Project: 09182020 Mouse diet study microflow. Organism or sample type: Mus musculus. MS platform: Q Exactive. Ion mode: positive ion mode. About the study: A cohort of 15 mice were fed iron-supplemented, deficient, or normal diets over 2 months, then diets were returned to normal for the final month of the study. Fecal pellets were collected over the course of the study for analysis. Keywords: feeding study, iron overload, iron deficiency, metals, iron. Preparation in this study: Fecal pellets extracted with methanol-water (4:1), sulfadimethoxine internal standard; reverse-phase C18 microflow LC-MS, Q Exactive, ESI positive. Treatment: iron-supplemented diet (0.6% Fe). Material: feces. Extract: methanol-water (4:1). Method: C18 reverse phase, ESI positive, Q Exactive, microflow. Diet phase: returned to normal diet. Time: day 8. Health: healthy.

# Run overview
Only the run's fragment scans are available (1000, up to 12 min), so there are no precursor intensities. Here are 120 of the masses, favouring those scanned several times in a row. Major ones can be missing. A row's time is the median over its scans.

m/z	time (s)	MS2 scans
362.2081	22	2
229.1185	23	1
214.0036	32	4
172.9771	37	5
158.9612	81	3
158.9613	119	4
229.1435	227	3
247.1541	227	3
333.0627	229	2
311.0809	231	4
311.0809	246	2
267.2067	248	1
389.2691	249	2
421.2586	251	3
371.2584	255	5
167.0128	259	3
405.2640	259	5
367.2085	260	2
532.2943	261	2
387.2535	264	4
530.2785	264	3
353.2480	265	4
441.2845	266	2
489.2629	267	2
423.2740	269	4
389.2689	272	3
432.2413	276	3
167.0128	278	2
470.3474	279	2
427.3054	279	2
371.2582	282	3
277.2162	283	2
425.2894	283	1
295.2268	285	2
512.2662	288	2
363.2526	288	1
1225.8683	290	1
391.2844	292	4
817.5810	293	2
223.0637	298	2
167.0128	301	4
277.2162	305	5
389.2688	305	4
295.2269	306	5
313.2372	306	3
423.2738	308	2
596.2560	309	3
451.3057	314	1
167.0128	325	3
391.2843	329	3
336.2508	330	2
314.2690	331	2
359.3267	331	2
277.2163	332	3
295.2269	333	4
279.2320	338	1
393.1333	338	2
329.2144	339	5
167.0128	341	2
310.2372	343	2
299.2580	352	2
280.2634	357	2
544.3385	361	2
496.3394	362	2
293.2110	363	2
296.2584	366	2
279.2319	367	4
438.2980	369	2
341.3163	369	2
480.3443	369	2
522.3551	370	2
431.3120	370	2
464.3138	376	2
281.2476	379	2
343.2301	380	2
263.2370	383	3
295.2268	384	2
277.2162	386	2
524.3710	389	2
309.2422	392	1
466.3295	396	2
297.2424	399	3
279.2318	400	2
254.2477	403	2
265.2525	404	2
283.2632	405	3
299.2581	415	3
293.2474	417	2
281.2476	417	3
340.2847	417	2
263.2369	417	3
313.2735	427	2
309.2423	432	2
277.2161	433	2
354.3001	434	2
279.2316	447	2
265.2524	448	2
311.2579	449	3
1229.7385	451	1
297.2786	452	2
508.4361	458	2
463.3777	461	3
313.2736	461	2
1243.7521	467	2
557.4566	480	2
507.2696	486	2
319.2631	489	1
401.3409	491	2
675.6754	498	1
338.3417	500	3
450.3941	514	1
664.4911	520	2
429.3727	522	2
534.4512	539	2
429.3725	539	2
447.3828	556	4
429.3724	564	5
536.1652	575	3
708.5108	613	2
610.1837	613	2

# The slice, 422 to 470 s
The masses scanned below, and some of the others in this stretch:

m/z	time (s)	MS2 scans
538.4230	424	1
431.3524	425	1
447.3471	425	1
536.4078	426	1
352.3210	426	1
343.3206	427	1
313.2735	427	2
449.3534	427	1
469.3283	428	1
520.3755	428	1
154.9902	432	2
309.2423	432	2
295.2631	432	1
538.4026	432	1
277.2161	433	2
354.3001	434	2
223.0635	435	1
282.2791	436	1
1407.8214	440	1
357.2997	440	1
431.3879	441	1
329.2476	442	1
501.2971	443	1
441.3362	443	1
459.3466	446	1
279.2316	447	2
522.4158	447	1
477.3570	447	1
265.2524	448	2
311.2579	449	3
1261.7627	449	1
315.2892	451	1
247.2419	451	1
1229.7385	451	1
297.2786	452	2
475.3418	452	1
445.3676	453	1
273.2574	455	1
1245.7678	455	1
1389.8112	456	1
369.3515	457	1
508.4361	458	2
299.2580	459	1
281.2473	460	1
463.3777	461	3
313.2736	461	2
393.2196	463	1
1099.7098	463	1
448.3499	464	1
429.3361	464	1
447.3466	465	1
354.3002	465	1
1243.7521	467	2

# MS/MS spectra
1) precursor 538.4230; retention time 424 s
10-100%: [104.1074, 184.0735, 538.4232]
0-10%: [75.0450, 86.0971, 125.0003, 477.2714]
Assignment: Peaks explained: 184.0735 C5H15NO4P+, 125.0003 C2H6O4P+, 104.1074 C5H14NO+, 86.0971 C5H12N+. Ion C28H61NO6P+, likely [M+H]+ of C28H60NO6P; structure open.

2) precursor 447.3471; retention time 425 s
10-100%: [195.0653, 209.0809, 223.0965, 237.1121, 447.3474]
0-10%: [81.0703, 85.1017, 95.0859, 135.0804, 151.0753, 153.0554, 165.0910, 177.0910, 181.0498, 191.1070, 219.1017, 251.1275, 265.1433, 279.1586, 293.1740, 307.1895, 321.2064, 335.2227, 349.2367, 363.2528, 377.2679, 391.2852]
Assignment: Peaks explained: 265.1433 C15H21O4+, 237.1121 C13H17O4+, 223.0965 C12H15O4+, 209.0809 C11H13O4+, 195.0653 C10H11O4+, 181.0498 C9H9O4+. Ion formula probably C28H47O4+.

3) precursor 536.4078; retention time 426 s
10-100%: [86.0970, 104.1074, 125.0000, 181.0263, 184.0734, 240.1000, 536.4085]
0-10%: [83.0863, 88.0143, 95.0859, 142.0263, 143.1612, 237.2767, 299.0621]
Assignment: Assigned product ions: 104.1074 C5H14NO+, 86.0970 C5H12N+. A weak lead: LPC O-20:1, C28H58NO6P, [M+H]+.

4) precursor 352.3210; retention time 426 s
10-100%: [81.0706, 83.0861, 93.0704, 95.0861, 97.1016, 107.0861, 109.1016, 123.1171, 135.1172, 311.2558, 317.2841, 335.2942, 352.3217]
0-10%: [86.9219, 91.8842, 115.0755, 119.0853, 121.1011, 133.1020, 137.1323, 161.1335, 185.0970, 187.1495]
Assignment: Precursor loses H2O + NH3 to 317.2841. Assigned product ions: 109.1016 C8H13+, 95.0861 C7H11+, 81.0706 C6H9+. Composition C22H42NO2+; not identified further.

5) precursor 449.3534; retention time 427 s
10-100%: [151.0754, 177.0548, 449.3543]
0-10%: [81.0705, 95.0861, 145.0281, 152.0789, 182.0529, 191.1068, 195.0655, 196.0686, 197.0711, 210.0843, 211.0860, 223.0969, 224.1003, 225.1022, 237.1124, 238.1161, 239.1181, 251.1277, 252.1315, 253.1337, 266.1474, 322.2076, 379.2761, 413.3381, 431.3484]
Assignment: Fragments with one fitting formula: 95.0861 C7H11+, 81.0705 C6H9+. Formula: undetermined. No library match.

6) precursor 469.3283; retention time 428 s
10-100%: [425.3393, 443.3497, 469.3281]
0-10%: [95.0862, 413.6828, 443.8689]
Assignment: Precursor loses CO2 to 425.3393. Ion formula probably C28H46NaO4+. This ion alone may not settle the call.

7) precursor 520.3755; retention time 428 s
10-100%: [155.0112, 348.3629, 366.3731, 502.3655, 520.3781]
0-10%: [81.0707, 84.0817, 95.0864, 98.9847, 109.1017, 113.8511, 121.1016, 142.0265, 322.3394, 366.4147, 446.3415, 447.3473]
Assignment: Precursor loses H2O to 502.3655. Assigned product ions: 366.3731 C24H48NO+, 348.3629 C24H46N+, 155.0112 C3H8O5P+. Probably LPC O-19:2, C27H54NO6P, as [M+H]+.

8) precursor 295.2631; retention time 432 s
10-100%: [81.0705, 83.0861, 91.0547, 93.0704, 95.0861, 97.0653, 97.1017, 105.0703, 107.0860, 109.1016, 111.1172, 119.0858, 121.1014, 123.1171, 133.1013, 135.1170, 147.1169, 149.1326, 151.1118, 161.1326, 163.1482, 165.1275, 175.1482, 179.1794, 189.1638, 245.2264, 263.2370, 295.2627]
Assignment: Precursor loses CH4O to 263.2370. Fragments: 263.2370 C18H31O+, 245.2264 C18H29+, 95.0861 C7H11+, 81.0705 C6H9+. Ion C19H35O2+, likely [M+H]+ of C19H34O2; structure open. Class: Fatty Acyls.

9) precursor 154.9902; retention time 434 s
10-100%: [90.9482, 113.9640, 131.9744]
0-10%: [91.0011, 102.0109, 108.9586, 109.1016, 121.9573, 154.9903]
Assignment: Reads as inorganic or metal-containing ion.

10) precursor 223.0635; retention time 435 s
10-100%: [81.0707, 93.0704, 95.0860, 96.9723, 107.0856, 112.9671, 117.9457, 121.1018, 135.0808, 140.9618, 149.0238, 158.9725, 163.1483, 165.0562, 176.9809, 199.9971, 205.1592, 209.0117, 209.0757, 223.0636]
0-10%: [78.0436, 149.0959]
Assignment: Fragments with one fitting formula: 135.0808 C9H11O+, 107.0856 C8H11+, 95.0860 C7H11+, 93.0704 C7H9+. Formula: undetermined. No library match.

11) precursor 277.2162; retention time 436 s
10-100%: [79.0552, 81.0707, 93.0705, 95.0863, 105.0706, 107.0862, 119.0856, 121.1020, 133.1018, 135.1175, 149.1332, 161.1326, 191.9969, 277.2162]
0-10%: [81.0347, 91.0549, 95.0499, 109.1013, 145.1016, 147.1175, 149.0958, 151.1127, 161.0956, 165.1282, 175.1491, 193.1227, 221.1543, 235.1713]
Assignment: Fragment formulas: 135.1175 C10H15+, 107.0862 C8H11+, 95.0863 C7H11+, 93.0705 C7H9+, 81.0707 C6H9+, 79.0552 C6H7+. Composition C18H29O2+; not identified further.

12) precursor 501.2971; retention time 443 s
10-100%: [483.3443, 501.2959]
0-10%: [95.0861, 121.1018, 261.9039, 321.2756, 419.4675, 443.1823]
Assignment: Fragments with one fitting formula: 95.0861 C7H11+. Formula: undetermined. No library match.

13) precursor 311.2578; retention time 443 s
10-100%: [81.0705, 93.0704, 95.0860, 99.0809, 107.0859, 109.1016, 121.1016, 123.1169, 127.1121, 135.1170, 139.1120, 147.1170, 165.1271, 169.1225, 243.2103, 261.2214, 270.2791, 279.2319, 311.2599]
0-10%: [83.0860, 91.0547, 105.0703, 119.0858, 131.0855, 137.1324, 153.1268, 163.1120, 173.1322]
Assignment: Precursor loses CH4O to 279.2319. Assigned ions: 279.2319 C18H31O2+, 261.2214 C18H29O+, 147.1170 C11H15+, 99.0809 C6H11O+, 95.0860 C7H11+, 81.0705 C6H9+. A weak lead: FA 18:2;O methyl ester, C19H34O3, [M+H]+.

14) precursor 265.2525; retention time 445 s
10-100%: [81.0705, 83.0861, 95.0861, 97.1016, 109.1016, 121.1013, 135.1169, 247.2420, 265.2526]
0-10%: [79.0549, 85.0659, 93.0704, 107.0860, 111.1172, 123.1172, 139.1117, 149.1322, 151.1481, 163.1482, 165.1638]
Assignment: Assigned product ions: 135.1169 C10H15+, 95.0861 C7H11+, 81.0705 C6H9+. Composition C18H33O+; not identified further. Class: Fatty Acyls.

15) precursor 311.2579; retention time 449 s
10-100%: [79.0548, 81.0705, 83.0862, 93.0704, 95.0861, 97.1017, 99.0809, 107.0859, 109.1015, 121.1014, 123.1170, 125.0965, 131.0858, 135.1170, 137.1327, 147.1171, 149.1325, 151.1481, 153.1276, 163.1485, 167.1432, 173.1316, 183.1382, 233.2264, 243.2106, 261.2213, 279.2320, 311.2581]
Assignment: Assigned ions: 279.2320 C18H31O2+, 233.2264 C17H29+, 135.1170 C10H15+, 95.0861 C7H11+. Composition C19H35O3+; not identified further.

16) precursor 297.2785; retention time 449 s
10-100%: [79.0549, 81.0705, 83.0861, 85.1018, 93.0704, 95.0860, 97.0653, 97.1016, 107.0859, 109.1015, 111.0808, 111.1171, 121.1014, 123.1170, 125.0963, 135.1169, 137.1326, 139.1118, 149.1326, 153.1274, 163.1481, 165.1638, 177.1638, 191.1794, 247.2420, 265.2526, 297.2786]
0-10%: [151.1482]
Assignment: Precursor loses CH4O to 265.2526. Assigned ions: 265.2526 C18H33O+, 247.2420 C18H31+, 135.1169 C10H15+, 97.1016 C7H13+, 95.0860 C7H11+, 83.0861 C6H11+. Ion C19H37O2+, likely [M+H]+ of C19H36O2; structure open. Class: Fatty Acyls.

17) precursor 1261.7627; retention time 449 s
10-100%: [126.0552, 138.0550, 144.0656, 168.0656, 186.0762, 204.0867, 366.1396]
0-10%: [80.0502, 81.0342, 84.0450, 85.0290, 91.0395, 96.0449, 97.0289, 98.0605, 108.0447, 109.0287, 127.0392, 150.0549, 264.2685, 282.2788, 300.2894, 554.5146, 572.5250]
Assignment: Fragments with one fitting formula: 168.0656 C8H10NO3+, 144.0656 C6H10NO3+, 138.0550 C7H8NO2+, 126.0552 C6H8NO2+, 84.0450 C4H6NO+. Formula: undetermined. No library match.

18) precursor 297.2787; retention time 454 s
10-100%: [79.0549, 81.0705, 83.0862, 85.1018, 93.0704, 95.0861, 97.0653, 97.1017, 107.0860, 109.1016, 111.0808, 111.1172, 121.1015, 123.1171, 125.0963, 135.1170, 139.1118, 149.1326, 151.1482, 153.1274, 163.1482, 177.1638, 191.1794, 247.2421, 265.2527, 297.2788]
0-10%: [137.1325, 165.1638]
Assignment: Composition C19H37O2+; not identified further. Class: Fatty Acyls.

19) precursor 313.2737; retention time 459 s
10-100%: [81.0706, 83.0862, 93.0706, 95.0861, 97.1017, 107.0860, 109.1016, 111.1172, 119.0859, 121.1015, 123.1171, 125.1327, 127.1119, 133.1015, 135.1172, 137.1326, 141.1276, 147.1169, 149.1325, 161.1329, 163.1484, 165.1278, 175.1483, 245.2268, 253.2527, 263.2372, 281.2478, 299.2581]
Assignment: Fragments: 299.2581 C18H35O3+, 97.1017 C7H13+, 83.0862 C6H11+. Composition C19H37O3+; not identified further. Class: Fatty Acyls.

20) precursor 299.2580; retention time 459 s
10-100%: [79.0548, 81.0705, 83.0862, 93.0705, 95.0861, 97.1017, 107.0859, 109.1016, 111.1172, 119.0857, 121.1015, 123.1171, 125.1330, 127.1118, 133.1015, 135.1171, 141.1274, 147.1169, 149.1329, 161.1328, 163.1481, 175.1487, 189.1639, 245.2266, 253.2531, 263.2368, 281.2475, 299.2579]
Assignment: Assigned product ions: 97.1017 C7H13+, 83.0862 C6H11+, 81.0705 C6H9+. Composition C18H35O3+; not identified further.

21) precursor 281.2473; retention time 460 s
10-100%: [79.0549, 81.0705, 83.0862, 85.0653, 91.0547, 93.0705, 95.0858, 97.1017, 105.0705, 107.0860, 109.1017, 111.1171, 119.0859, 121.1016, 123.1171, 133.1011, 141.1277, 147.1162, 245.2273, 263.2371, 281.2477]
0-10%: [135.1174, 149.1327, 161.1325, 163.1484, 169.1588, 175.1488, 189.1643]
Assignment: Fragment formulas: 141.1277 C9H17O+, 123.1171 C9H15+, 109.1017 C8H13+, 107.0860 C8H11+, 97.1017 C7H13+, 81.0705 C6H9+. Composition C18H33O2+; not identified further.

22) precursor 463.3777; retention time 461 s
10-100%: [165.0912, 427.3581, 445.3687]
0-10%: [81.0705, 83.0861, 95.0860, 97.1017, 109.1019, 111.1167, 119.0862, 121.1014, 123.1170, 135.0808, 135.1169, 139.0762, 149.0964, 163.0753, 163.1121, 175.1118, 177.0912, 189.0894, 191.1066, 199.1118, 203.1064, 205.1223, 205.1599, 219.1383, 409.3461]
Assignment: Assigned ions: 445.3687 C29H49O3+, 427.3581 C29H47O2+, 165.0912 C10H13O2+. Composition C29H51O4+; not identified further. Class: Prenol lipids.

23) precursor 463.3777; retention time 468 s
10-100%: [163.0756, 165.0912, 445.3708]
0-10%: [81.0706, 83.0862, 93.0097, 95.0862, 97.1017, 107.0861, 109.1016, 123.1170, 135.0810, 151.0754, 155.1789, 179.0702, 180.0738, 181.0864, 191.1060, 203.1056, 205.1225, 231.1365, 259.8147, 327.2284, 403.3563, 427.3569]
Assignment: Peaks explained: 165.0912 C10H13O2+, 163.0756 C10H11O2+. Composition C29H51O4+; not identified further. Class: Prenol lipids.

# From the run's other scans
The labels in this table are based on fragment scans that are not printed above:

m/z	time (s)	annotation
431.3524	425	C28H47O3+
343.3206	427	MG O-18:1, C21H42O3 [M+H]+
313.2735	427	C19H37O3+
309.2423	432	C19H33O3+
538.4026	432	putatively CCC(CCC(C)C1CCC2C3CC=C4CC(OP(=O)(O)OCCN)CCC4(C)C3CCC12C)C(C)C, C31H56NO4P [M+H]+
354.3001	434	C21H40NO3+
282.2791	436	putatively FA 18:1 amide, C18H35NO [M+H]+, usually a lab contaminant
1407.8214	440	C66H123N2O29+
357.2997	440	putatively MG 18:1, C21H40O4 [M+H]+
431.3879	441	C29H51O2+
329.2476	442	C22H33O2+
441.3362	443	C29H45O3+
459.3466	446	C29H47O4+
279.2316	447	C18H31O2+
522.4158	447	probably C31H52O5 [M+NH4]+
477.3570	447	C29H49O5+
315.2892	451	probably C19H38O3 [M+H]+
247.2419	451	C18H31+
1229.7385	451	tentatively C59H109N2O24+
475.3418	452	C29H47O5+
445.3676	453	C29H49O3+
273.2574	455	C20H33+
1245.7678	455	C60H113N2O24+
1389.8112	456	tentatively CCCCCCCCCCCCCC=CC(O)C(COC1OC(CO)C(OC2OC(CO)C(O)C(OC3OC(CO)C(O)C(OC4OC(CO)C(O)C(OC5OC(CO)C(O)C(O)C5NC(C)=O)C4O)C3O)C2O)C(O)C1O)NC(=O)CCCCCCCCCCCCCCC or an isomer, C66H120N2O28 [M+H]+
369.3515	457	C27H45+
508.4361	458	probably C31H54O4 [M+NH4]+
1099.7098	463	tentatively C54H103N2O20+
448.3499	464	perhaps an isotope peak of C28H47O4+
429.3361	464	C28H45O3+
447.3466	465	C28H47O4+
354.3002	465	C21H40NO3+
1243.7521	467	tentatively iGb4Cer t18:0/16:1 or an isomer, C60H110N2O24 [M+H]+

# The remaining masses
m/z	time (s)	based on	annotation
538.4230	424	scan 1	probably C28H60NO6P [M+H]+
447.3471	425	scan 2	tentatively C28H47O4+
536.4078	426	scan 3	tentatively LPC O-20:1, C28H58NO6P [M+H]+
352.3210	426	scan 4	C22H42NO2+
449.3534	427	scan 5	unlabelled
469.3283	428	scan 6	tentatively C28H46NaO4+
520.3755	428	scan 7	likely LPC O-19:2, C27H54NO6P [M+H]+
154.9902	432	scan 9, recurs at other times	probably an inorganic or metal-containing ion (perhaps background, or a peak's tail)
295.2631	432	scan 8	probably C19H34O2 [M+H]+
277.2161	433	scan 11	C18H29O2+
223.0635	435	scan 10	unlabelled
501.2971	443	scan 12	unlabelled
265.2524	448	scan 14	C18H33O+
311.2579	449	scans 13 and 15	tentatively FA 18:2;O methyl ester, C19H34O3 [M+H]+
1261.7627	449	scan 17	unlabelled
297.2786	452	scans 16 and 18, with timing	probably [M+H-H2O]+ of the molecule that gives 315.2892 (C19H38O3)
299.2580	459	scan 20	C18H35O3+
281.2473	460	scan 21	C18H33O2+
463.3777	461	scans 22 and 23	C29H51O4+
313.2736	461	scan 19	C19H37O3+
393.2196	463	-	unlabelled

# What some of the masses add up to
- At 451 s, 2 masses probably come from one molecule, C19H38O3: 315.2892 [M+H]+ and 297.2786 [M+H-H2O]+.